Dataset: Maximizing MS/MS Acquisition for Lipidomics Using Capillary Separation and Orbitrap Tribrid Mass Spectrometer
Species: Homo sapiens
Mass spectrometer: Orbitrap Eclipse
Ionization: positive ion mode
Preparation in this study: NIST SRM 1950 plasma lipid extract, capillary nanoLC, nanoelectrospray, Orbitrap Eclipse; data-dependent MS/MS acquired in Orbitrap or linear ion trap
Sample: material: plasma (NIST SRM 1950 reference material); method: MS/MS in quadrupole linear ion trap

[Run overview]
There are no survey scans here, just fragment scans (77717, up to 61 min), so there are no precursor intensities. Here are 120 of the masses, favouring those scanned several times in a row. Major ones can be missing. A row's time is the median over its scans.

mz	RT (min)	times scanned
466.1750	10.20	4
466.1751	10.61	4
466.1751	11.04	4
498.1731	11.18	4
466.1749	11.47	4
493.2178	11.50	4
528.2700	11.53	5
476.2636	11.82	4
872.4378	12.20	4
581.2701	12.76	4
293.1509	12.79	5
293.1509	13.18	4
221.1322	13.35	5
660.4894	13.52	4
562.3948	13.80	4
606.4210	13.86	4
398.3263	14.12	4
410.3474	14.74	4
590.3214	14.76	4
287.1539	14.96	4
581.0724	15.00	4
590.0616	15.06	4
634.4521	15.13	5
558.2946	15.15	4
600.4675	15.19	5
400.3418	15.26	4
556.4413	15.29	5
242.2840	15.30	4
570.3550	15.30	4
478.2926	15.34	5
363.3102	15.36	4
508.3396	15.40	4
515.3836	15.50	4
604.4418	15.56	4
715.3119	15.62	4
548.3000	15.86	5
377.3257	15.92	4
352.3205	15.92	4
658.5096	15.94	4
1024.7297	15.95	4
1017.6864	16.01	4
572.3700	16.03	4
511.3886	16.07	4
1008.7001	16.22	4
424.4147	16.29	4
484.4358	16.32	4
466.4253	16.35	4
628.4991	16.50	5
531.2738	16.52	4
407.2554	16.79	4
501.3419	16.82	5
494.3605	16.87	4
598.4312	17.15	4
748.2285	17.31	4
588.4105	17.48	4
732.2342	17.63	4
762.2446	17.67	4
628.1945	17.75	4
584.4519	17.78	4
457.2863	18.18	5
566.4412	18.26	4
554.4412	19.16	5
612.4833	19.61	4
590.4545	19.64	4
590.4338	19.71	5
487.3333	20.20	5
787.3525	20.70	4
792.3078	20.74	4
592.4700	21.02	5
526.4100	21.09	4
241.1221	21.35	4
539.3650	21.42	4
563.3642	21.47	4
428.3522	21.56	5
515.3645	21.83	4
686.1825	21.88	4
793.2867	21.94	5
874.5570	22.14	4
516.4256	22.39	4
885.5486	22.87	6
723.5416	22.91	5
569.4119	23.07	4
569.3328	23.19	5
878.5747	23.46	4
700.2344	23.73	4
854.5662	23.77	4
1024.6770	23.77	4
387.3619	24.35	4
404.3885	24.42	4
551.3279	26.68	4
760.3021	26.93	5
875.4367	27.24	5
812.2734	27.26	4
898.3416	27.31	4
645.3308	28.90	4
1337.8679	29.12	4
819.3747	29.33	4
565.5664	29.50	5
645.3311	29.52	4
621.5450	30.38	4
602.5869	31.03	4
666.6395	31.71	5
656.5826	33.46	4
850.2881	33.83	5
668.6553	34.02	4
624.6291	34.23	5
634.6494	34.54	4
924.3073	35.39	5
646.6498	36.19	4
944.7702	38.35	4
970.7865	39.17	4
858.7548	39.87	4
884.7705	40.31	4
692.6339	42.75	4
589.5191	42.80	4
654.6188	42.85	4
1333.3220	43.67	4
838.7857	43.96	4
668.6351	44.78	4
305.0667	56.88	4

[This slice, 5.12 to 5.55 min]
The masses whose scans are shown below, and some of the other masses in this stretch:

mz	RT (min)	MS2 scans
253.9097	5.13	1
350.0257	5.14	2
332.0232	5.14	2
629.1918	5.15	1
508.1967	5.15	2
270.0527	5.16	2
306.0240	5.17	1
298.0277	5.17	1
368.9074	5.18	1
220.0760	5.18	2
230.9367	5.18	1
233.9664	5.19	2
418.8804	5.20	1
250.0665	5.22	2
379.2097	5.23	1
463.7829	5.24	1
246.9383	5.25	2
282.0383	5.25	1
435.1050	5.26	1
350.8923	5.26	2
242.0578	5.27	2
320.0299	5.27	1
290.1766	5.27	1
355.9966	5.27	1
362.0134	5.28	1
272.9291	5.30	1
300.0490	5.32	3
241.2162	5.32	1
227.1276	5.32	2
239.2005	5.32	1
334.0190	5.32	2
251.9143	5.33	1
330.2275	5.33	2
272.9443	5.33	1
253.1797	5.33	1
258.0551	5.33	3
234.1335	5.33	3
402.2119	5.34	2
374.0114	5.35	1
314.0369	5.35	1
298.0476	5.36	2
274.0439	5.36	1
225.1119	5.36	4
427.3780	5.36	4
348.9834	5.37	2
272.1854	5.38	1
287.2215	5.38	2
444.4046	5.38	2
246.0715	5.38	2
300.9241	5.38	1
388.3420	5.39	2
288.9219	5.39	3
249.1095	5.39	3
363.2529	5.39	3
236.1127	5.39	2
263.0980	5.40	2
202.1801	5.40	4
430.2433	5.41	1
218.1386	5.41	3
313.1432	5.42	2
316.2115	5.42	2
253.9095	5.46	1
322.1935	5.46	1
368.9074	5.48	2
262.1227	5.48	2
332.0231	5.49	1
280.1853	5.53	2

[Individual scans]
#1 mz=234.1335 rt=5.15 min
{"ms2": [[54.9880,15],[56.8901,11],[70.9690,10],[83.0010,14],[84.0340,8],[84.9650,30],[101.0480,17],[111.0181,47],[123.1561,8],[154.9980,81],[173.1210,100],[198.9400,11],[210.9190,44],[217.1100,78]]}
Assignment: Ion formula probably C10H20NO5+. Much of the strong signal is not assigned to this ion.

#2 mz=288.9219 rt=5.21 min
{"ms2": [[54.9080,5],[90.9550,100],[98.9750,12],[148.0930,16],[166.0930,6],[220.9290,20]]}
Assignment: Likely inorganic or metal-containing ion. This scan alone may not settle the call. Confidence 0.78.

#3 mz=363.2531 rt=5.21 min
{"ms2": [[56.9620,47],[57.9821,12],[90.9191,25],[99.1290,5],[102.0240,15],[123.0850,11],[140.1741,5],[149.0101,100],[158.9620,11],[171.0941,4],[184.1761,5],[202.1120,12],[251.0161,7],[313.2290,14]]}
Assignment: The ion is C22H35O4+. This scan alone may not settle the call. Much of the strong signal is not assigned to this ion.

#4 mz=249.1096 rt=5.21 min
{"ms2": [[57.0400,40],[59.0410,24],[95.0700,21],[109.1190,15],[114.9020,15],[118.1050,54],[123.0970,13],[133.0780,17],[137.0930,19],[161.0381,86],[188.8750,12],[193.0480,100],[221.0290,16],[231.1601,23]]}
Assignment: Ion formula probably C12H18NaO4+. This ion alone may not settle the call.

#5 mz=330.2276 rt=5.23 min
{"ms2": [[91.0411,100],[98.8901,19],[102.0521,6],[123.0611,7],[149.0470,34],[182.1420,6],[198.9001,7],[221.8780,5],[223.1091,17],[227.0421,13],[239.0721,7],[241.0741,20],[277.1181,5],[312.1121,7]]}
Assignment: C17H32NO5+; most likely C17H31NO5 as [M+H]+. No structure assigned. Confidence 0.80.

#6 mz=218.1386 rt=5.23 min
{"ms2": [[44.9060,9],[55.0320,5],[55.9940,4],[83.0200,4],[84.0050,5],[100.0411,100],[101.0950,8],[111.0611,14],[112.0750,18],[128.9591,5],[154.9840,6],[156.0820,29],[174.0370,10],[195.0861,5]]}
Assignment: Ion formula probably C10H20NO4+. Much of the strong signal is not assigned to this ion.

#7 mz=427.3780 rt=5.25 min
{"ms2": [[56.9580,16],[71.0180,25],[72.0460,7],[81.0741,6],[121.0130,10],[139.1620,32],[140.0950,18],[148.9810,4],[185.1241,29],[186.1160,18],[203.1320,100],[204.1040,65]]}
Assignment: The ion is C26H51O4+. This scan alone may not settle the call. Much of the strong signal is not assigned to this ion.

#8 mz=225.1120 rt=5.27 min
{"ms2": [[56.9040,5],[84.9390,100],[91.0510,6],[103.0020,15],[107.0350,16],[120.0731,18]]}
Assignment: The ion is C12H17O4+. This scan alone may not settle the call. Much of the strong signal is not assigned to this ion.

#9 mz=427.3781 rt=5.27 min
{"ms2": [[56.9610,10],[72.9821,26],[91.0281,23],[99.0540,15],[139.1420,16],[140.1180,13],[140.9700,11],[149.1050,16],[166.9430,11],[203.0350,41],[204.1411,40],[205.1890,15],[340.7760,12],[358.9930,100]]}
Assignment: The ion is C26H51O4+. This scan alone may not settle the call. Much of the strong signal is not assigned to this ion.

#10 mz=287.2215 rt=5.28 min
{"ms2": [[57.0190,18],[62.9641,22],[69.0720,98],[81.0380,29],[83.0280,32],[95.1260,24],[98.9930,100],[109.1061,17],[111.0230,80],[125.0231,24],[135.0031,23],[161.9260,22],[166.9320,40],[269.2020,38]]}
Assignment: Ion formula probably C16H31O4+. Much of the strong signal is not assigned to this ion.

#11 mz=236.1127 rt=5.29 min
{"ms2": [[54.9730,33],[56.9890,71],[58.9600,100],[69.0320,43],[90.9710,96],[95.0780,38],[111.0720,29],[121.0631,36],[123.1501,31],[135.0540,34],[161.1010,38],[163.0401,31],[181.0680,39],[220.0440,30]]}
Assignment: No confident formula. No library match.

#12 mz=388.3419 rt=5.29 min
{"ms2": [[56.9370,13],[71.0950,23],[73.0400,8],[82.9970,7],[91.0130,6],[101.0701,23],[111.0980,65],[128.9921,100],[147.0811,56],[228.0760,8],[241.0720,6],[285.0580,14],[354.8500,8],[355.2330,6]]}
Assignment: Ion formula probably C22H46NO4+. This scan alone may not settle the call. Much of the strong signal is not assigned to this ion.

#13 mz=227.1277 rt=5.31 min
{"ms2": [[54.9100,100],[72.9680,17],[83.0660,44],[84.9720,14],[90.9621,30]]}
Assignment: The ion is C12H19O4+. This scan alone may not settle the call. Much of the strong signal is not assigned to this ion.

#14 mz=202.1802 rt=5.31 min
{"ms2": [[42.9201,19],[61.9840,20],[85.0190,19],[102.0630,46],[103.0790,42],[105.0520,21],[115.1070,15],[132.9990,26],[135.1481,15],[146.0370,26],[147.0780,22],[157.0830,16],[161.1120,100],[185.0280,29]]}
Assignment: Ion formula probably C11H24NO2+. Much of the strong signal is not assigned to this ion.

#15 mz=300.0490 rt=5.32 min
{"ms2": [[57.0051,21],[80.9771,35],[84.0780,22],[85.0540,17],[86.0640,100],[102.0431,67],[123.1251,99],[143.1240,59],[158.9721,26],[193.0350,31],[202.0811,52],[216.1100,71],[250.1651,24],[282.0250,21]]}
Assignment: No confident formula. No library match.

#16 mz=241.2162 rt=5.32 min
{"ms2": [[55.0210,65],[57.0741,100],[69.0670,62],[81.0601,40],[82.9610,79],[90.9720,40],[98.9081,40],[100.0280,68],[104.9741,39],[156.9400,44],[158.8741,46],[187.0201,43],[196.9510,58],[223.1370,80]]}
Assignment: Ion formula probably C15H29O2+. Much of the strong signal is not assigned to this ion.

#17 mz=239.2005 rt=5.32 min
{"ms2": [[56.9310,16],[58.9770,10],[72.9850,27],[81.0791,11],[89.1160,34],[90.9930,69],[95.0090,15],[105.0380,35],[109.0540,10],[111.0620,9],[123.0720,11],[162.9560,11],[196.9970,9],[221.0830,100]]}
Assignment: Ion formula probably C15H27O2+. Much of the strong signal is not assigned to this ion.

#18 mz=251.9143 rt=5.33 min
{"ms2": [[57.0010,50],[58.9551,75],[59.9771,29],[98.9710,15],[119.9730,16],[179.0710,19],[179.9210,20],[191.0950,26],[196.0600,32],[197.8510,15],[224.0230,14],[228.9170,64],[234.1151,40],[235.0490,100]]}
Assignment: No confident formula. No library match.

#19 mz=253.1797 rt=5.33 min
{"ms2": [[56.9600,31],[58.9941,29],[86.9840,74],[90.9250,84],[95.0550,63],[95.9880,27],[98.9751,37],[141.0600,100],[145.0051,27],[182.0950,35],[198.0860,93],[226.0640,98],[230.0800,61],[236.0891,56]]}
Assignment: No confident formula. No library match.

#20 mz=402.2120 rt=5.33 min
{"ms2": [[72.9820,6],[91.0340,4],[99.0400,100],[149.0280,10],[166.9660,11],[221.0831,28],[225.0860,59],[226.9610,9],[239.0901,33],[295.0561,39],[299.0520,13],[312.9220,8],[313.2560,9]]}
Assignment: Likely siloxane background ion. This scan alone may not settle the call. Confidence 0.93.

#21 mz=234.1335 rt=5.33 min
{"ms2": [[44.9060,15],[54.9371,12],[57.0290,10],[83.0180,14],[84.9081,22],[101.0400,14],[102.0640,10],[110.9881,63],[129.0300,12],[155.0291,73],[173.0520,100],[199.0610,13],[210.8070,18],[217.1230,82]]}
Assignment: Ion formula probably C10H20NO5+. Much of the strong signal is not assigned to this ion.

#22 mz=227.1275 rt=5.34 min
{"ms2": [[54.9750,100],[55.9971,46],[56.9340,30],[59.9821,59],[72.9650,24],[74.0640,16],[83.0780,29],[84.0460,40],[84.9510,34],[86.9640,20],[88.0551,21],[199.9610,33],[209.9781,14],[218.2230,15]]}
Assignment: The ion is C12H19O4+. This scan alone may not settle the call. Much of the strong signal is not assigned to this ion.

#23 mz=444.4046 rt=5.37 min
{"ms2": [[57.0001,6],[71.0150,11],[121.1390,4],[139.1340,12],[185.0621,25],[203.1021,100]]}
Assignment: Ion formula probably C26H54NO4+. This scan alone may not settle the call. Much of the strong signal is not assigned to this ion.

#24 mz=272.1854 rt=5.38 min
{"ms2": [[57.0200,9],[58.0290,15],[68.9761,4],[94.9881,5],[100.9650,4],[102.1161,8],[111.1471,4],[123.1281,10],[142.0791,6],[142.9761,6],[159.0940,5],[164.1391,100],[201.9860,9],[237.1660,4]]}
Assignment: No confident formula. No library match.

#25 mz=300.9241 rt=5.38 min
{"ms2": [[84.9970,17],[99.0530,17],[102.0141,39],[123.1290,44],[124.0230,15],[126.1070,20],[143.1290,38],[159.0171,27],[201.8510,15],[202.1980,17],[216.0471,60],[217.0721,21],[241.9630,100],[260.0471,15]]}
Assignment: No confident formula. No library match.

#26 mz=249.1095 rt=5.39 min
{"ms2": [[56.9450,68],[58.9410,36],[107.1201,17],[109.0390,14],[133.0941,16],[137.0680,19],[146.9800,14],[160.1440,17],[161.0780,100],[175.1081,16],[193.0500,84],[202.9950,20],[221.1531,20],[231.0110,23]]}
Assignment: Precursor loses C2H2O3 to 175.1081. Ion formula probably C12H18NaO4+. This ion alone may not settle the call.

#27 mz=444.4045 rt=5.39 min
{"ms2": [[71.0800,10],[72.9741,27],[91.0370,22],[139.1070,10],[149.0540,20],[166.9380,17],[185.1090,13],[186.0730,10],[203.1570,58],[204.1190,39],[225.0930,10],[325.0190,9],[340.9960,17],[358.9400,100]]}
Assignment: Ion formula probably C26H54NO4+. Much of the strong signal is not assigned to this ion.

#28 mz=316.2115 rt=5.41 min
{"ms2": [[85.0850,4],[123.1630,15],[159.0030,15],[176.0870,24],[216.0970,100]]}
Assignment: Ion formula probably C16H30NO5+. This scan alone may not settle the call. Much of the strong signal is not assigned to this ion.

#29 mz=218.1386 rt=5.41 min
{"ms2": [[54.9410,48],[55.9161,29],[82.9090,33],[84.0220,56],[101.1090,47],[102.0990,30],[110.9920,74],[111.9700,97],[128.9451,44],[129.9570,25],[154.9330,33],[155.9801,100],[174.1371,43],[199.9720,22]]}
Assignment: Ion formula probably C10H20NO4+. Much of the strong signal is not assigned to this ion.

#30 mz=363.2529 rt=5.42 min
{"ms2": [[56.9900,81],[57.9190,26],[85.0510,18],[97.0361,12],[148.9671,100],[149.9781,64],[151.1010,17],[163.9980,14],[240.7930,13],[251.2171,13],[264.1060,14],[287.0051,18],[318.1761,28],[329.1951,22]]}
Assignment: Ion formula probably C22H35O4+. Much of the strong signal is not assigned to this ion.

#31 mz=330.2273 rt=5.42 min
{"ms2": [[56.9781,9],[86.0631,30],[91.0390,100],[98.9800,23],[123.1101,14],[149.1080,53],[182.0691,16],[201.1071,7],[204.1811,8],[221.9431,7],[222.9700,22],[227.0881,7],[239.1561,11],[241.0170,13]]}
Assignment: Ion formula probably C17H32NO5+. Much of the strong signal is not assigned to this ion.

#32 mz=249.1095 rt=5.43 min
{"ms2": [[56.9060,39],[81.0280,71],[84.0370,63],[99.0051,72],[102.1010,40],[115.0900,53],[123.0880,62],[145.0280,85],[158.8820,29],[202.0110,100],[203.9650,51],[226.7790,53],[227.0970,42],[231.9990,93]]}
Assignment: Ion formula probably C12H18NaO4+. This ion alone may not settle the call. Much of the strong signal is not assigned to this ion.

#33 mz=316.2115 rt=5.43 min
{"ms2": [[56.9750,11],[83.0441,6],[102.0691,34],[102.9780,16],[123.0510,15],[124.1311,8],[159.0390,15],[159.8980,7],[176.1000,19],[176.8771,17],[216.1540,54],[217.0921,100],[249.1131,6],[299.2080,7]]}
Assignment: Ion formula probably C16H30NO5+. This scan alone may not settle the call. Much of the strong signal is not assigned to this ion.

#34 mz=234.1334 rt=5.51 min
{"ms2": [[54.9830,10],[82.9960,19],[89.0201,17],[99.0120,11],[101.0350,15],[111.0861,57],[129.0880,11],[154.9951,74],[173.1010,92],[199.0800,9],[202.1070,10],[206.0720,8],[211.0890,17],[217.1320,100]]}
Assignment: Precursor loses CH4O to 202.1070. No confident formula. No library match.

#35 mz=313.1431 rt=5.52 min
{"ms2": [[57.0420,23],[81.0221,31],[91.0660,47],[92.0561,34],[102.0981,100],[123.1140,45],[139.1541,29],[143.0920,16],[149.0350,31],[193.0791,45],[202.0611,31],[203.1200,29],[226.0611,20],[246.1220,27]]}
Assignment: No confident formula. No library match.

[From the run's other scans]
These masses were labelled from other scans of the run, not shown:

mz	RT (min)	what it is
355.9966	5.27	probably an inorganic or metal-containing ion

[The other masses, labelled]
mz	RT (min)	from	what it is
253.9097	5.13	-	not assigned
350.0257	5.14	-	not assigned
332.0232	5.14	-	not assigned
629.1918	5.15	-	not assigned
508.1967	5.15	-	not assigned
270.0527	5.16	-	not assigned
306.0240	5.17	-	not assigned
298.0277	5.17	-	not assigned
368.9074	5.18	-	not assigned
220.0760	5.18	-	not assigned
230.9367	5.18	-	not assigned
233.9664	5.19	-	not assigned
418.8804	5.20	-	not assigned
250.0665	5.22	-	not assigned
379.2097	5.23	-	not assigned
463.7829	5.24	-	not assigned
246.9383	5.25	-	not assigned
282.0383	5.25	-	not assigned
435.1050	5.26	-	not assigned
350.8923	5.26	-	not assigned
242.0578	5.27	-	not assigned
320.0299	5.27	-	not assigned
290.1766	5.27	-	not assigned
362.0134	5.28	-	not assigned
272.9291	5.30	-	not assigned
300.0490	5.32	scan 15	not assigned
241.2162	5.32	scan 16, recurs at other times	tentatively C15H29O2+ (the spectrum may be mixed) (perhaps background, or a peak's tail)
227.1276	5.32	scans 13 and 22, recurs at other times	probably C12H19O4+ (the spectrum may be mixed) (perhaps background, or a peak's tail)
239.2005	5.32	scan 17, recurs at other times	tentatively C15H27O2+ (the spectrum may be mixed) (perhaps background, or a peak's tail)
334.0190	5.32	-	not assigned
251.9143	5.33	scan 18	not assigned
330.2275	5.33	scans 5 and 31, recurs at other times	probably C17H31NO5 [M+H]+ (perhaps background, or a peak's tail)
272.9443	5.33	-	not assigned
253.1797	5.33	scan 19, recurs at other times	not assigned (perhaps background, or a peak's tail)
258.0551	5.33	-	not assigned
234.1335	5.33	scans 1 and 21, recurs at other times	tentatively C10H20NO5+ (the spectrum may be mixed) (perhaps background, or a peak's tail)
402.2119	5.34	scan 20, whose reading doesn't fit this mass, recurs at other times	not assigned (perhaps background, or a peak's tail)
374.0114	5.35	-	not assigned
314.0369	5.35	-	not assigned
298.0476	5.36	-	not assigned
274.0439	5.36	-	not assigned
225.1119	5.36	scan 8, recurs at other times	probably C12H17O4+ (the spectrum may be mixed) (perhaps background, or a peak's tail)
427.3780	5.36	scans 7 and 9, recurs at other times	probably C26H51O4+ (the spectrum may be mixed) (perhaps background, or a peak's tail)
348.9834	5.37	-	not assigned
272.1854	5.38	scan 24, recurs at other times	not assigned (perhaps background, or a peak's tail)
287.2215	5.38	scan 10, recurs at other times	tentatively C16H31O4+ (the spectrum may be mixed) (perhaps background, or a peak's tail)
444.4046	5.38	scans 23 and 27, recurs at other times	tentatively C26H54NO4+ (the spectrum may be mixed) (perhaps background, or a peak's tail)
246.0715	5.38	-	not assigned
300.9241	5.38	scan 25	not assigned
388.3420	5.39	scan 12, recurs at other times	tentatively C22H46NO4+ (the spectrum may be mixed) (perhaps background, or a peak's tail)
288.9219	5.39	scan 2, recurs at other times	probably an inorganic or metal-containing ion (perhaps background, or a peak's tail)
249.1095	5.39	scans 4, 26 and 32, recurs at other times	tentatively C12H18NaO4+ (perhaps background, or a peak's tail)
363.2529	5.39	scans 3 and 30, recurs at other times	probably C22H35O4+ (the spectrum may be mixed) (perhaps background, or a peak's tail)
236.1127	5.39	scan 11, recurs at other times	not assigned (perhaps background, or a peak's tail)
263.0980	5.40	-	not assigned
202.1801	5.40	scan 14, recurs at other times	tentatively C11H24NO2+ (the spectrum may be mixed) (perhaps background, or a peak's tail)
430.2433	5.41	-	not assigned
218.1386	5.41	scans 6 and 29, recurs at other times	tentatively C10H20NO4+ (the spectrum may be mixed) (perhaps background, or a peak's tail)
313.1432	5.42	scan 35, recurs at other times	not assigned (perhaps background, or a peak's tail)
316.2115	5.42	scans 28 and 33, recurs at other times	tentatively C16H30NO5+ (the spectrum may be mixed) (perhaps background, or a peak's tail)
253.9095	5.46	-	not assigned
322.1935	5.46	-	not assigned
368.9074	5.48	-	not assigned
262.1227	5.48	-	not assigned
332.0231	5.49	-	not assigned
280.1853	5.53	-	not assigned